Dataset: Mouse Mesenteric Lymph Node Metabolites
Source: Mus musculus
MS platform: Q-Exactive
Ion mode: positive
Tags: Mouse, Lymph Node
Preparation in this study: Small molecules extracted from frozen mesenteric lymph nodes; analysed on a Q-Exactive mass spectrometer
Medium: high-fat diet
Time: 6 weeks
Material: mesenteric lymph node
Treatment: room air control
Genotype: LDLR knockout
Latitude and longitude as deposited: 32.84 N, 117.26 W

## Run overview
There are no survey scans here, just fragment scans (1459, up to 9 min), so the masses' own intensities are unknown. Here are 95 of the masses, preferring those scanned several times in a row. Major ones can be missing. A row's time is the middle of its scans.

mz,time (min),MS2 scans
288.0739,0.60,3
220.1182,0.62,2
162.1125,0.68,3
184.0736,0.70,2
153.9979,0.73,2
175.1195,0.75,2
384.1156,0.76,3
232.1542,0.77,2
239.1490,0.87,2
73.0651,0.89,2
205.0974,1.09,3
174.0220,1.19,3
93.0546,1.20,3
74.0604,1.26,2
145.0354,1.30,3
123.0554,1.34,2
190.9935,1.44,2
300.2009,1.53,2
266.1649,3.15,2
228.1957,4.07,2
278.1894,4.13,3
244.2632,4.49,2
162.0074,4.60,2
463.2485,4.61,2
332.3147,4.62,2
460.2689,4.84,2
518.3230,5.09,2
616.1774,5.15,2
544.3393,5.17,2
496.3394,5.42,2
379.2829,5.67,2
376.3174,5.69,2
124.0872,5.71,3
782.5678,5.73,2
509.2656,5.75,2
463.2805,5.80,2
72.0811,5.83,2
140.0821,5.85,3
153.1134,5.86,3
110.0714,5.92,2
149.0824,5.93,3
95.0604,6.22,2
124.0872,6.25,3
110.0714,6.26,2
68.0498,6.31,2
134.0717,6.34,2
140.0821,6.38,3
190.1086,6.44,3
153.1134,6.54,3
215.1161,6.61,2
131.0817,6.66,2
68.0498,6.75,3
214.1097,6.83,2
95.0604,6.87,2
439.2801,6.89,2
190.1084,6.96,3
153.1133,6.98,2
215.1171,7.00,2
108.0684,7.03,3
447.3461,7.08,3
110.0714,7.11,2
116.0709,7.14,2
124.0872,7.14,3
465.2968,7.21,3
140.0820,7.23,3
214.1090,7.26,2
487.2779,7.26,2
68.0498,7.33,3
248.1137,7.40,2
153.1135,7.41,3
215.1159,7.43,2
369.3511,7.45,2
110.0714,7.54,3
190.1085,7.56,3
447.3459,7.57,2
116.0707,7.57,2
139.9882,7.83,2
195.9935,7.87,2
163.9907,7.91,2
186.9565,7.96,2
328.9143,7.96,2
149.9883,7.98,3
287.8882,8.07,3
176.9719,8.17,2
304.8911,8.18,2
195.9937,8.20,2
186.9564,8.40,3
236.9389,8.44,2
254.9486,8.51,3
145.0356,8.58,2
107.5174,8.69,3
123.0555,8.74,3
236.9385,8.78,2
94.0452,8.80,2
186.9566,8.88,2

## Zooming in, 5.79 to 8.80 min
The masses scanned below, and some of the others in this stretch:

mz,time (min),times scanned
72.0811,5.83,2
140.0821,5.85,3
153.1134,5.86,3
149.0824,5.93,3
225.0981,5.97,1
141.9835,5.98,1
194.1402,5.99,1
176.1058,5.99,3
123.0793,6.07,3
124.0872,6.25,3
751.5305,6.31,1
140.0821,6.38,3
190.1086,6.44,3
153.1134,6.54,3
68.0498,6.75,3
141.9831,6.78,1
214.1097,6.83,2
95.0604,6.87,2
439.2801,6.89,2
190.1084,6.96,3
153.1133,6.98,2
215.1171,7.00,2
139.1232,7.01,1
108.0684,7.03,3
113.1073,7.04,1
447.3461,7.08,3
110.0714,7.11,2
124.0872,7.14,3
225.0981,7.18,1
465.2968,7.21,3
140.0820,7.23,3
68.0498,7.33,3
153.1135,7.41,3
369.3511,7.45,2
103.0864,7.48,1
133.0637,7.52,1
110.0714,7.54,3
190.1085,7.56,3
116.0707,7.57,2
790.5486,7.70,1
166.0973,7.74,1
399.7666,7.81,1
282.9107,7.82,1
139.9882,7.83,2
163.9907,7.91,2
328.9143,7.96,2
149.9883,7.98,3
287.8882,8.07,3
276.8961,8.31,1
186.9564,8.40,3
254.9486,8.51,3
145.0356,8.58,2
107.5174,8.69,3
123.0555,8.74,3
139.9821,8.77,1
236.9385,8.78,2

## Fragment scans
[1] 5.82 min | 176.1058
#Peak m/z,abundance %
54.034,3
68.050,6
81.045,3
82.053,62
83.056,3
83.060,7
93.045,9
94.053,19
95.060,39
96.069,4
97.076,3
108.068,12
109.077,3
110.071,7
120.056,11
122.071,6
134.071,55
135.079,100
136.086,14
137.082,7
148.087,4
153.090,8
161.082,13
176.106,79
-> Ion formula probably C11H14NO+. The call may need more than this one scan.

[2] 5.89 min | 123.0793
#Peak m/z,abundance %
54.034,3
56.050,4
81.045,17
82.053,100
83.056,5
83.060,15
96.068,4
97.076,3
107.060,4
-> Low-mass fragments fit 83.060 C4H7N2+, 81.045 C4H5N2+. No formula scored well. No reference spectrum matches.

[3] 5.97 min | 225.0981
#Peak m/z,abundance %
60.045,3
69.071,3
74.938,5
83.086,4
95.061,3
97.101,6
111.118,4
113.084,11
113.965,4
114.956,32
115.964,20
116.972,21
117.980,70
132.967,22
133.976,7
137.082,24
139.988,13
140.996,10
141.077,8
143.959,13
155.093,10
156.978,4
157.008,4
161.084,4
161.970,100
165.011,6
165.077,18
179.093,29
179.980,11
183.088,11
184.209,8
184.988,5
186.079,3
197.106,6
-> Ion formula probably C9H13N4O3+. The call may need more than this one scan. Some main peaks are unassigned, so the spectrum may be mixed.

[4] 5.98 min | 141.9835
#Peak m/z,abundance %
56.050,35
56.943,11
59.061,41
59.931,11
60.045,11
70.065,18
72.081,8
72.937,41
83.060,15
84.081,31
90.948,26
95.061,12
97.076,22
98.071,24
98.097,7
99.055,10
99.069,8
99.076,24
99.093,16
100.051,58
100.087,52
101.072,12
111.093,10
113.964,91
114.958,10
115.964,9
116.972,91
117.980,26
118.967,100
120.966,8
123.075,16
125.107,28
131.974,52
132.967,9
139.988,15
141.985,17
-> No formula scored well. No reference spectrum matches.

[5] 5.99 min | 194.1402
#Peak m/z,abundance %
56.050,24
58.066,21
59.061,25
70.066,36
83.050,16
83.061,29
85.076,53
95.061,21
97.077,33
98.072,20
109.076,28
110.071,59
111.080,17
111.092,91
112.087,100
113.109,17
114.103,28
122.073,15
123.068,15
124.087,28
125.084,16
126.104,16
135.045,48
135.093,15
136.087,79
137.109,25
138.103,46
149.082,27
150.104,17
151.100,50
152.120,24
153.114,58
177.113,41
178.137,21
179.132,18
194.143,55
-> Losses from the precursor: NH3 to 177.113, C2H7N to 149.082. Low-mass fragments fit 111.092 C6H11N2+, 109.076 C6H9N2+, 97.077 C5H9N2+, 95.061 C5H7N2+, 85.076 C4H9N2+, 83.061 C4H7N2+, 59.061 C2H7N2+, 58.066 C3H8N+. Tentative formulas, best first: C9H16N5+ 0.47. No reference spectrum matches.

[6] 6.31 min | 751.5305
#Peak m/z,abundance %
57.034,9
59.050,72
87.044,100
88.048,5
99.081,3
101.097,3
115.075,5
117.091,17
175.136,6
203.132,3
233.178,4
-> Low-mass fragments fit 87.044 C4H7O2+, 59.050 C3H7O+, 57.034 C3H5O+. No formula scored well. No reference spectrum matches.

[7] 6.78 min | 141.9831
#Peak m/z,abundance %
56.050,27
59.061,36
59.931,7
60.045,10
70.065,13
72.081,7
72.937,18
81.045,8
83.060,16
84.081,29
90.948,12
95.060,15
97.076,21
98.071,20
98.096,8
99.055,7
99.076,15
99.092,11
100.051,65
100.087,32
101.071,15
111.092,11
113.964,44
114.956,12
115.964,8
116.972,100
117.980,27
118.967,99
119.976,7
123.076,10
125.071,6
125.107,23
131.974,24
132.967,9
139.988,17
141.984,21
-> No formula scored well. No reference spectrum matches.

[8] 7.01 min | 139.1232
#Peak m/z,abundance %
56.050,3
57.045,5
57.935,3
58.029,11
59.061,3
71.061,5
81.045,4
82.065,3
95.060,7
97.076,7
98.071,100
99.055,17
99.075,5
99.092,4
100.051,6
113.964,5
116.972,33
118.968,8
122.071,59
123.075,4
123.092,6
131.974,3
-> Ion formula probably C8H15N2+. The call may need more than this one scan. Some main peaks are unassigned, so the spectrum may be mixed.

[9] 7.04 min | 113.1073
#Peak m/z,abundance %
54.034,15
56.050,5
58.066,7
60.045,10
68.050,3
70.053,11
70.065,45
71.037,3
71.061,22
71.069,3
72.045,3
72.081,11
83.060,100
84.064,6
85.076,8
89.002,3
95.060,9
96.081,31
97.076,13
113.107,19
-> Likely formula C6H12N2 ([M+H]+, ion C6H13N2+).
Peak formulas, by exact mass: 54.034 = C3H4N+ (C3H9N lost) | 56.050 = C3H6N+ (C3H7N lost) | 58.066 = C3H8N+ (C3H5N lost) | 70.065 = C4H8N+ (C2H5N lost) | 71.061 = C3H7N2+ (C3H6 lost) | 72.081 = C4H10N+ (C2H3N lost) | 83.060 = C4H7N2+ (C2H6 lost) | 85.076 = C4H9N2+ (C2H4 lost) | 96.081 = C6H10N+ (NH3 lost) | 97.076 = C5H9N2+ (CH4 lost) | 113.107 = precursor

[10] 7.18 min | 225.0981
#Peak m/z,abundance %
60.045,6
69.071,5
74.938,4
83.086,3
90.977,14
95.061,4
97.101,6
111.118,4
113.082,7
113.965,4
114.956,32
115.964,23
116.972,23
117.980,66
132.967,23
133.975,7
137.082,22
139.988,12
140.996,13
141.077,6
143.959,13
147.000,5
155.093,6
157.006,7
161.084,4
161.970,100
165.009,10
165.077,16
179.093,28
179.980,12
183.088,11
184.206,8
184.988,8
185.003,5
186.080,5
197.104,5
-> Ion formula probably C9H13N4O3+. The call may need more than this one scan. Some main peaks are unassigned, so the spectrum may be mixed.

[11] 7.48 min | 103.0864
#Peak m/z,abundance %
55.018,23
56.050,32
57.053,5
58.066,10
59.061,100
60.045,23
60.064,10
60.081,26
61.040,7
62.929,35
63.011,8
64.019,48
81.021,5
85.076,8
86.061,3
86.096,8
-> Likely formula C4H10N2O ([M+H]+, ion C4H11N2O+).
Peak formulas, by exact mass: 55.018 = C3H3O+ | 56.050 = C3H6N+ (CH5NO lost) | 58.066 = C3H8N+ (CH3NO lost) | 59.061 = C2H7N2+ (C2H4O lost) | 60.045 = C2H6NO+ (C2H5N lost) | 60.081 = C3H10N+ (HNCO lost) | 85.076 = C4H9N2+ (H2O lost)

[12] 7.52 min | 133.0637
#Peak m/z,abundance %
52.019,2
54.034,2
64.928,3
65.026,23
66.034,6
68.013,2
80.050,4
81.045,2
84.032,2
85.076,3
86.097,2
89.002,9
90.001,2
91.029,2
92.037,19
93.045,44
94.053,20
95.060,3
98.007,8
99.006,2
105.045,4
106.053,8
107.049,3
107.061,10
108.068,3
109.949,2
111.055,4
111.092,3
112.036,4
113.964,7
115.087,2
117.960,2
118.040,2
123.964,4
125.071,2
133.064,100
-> Losses from the precursor: HCN to 106.053. Low-mass fragments fit 105.045 C6H5N2+, 93.045 C5H5N2+, 66.034 C4H4N+. No formula scored well. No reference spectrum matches.

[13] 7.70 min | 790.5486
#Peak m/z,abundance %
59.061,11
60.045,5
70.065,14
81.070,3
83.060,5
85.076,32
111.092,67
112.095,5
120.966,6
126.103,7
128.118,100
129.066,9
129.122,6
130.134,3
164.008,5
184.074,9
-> Low-mass fragments fit 111.092 C6H11N2+, 85.076 C4H9N2+, 70.065 C4H8N+, 60.045 C2H6NO+, 59.061 C2H7N2+. No formula scored well. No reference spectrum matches.

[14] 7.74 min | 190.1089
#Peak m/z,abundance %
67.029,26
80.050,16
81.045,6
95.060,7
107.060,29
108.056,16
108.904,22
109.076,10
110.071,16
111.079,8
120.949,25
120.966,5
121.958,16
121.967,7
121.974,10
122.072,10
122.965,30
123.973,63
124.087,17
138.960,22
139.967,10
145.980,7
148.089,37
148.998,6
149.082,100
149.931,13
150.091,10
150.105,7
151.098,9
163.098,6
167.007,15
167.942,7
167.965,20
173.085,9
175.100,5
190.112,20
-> The ion is C9H12N5+. This scan alone may not settle the call.

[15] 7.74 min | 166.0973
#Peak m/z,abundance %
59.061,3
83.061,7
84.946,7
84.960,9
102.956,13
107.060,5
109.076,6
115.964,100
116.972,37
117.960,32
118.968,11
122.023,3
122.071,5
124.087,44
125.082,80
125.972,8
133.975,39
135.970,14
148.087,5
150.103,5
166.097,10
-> Ion formula probably C8H12N3O+. The call may need more than this one scan. Some main peaks are unassigned, so the spectrum may be mixed.

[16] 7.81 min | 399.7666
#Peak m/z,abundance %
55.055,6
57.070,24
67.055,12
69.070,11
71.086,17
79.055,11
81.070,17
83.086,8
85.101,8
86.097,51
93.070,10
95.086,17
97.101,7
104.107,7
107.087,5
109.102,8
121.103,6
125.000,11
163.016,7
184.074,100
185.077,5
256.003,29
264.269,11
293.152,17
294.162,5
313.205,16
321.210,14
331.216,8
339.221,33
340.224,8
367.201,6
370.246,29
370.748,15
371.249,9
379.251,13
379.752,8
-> Low-mass fragments fit 109.102 C8H13+, 107.087 C8H11+, 104.107 C5H14NO+, 97.101 C7H13+, 95.086 C7H11+, 93.070 C7H9+, 86.097 C5H12N+, 85.101 C6H13+, 83.086 C6H11+, 81.070 C6H9+, 79.055 C6H7+, 71.086 C5H11+, 69.070 C5H9+, 67.055 C5H7+, 57.070 C4H9+, 55.055 C4H7+. No formula scored well. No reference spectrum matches.

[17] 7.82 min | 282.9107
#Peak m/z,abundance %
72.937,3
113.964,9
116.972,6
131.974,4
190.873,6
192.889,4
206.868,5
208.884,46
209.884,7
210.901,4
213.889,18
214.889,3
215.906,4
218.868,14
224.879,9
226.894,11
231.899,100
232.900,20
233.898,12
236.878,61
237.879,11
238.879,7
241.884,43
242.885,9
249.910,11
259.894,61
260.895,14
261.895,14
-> Likely inorganic or metal-containing ion.

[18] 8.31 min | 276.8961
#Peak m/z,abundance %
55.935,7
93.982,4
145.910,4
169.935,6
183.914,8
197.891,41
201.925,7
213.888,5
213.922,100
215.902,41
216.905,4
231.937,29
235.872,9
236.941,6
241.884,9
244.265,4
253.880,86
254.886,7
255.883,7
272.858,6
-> Likely inorganic or metal-containing ion.

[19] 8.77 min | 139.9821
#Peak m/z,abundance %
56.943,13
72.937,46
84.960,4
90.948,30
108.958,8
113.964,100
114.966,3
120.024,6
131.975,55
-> Likely inorganic or metal-containing ion.

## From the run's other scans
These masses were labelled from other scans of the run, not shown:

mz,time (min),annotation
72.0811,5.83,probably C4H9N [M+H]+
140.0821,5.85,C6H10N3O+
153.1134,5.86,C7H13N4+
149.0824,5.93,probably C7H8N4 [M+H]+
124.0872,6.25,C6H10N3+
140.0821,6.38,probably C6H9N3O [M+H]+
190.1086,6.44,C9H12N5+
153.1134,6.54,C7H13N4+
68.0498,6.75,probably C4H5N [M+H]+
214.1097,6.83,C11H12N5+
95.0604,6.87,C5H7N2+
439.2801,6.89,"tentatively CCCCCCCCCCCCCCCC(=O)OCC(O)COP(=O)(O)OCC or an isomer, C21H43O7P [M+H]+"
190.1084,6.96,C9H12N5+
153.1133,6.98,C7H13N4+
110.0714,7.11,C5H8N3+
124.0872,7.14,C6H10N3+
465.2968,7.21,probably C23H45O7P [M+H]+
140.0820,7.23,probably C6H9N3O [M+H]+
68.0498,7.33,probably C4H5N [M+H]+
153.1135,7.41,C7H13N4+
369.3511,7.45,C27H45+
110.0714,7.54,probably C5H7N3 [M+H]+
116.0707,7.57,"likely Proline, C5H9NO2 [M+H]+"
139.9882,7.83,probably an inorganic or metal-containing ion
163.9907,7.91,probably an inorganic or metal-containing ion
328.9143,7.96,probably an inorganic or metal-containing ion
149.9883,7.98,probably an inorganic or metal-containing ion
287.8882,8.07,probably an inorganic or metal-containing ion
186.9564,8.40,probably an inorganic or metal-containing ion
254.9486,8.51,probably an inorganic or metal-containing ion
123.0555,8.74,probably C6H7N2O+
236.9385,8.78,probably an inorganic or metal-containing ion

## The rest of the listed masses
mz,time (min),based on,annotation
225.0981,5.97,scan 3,tentatively C9H13N4O3+ (the spectrum may be mixed)
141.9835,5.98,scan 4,unassigned
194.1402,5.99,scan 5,unassigned
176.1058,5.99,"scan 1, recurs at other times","tentatively C11H14NO+ (perhaps background, or a peak's tail)"
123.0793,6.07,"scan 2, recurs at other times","unassigned (perhaps background, or a peak's tail)"
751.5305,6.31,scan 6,unassigned
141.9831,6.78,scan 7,unassigned
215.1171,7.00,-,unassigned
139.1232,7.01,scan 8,tentatively C8H15N2+ (the spectrum may be mixed)
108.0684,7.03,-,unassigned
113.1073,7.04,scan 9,probably C6H12N2 [M+H]+
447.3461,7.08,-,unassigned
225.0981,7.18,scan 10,tentatively C9H13N4O3+ (the spectrum may be mixed)
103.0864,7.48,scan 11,probably C4H10N2O [M+H]+
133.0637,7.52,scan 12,unassigned
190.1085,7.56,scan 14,probably C9H12N5+
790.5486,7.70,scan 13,unassigned
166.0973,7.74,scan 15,tentatively C8H12N3O+ (the spectrum may be mixed)
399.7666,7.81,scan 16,unassigned
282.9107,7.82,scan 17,probably an inorganic or metal-containing ion
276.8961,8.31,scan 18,probably an inorganic or metal-containing ion
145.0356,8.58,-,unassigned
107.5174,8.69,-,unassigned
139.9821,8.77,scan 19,probably an inorganic or metal-containing ion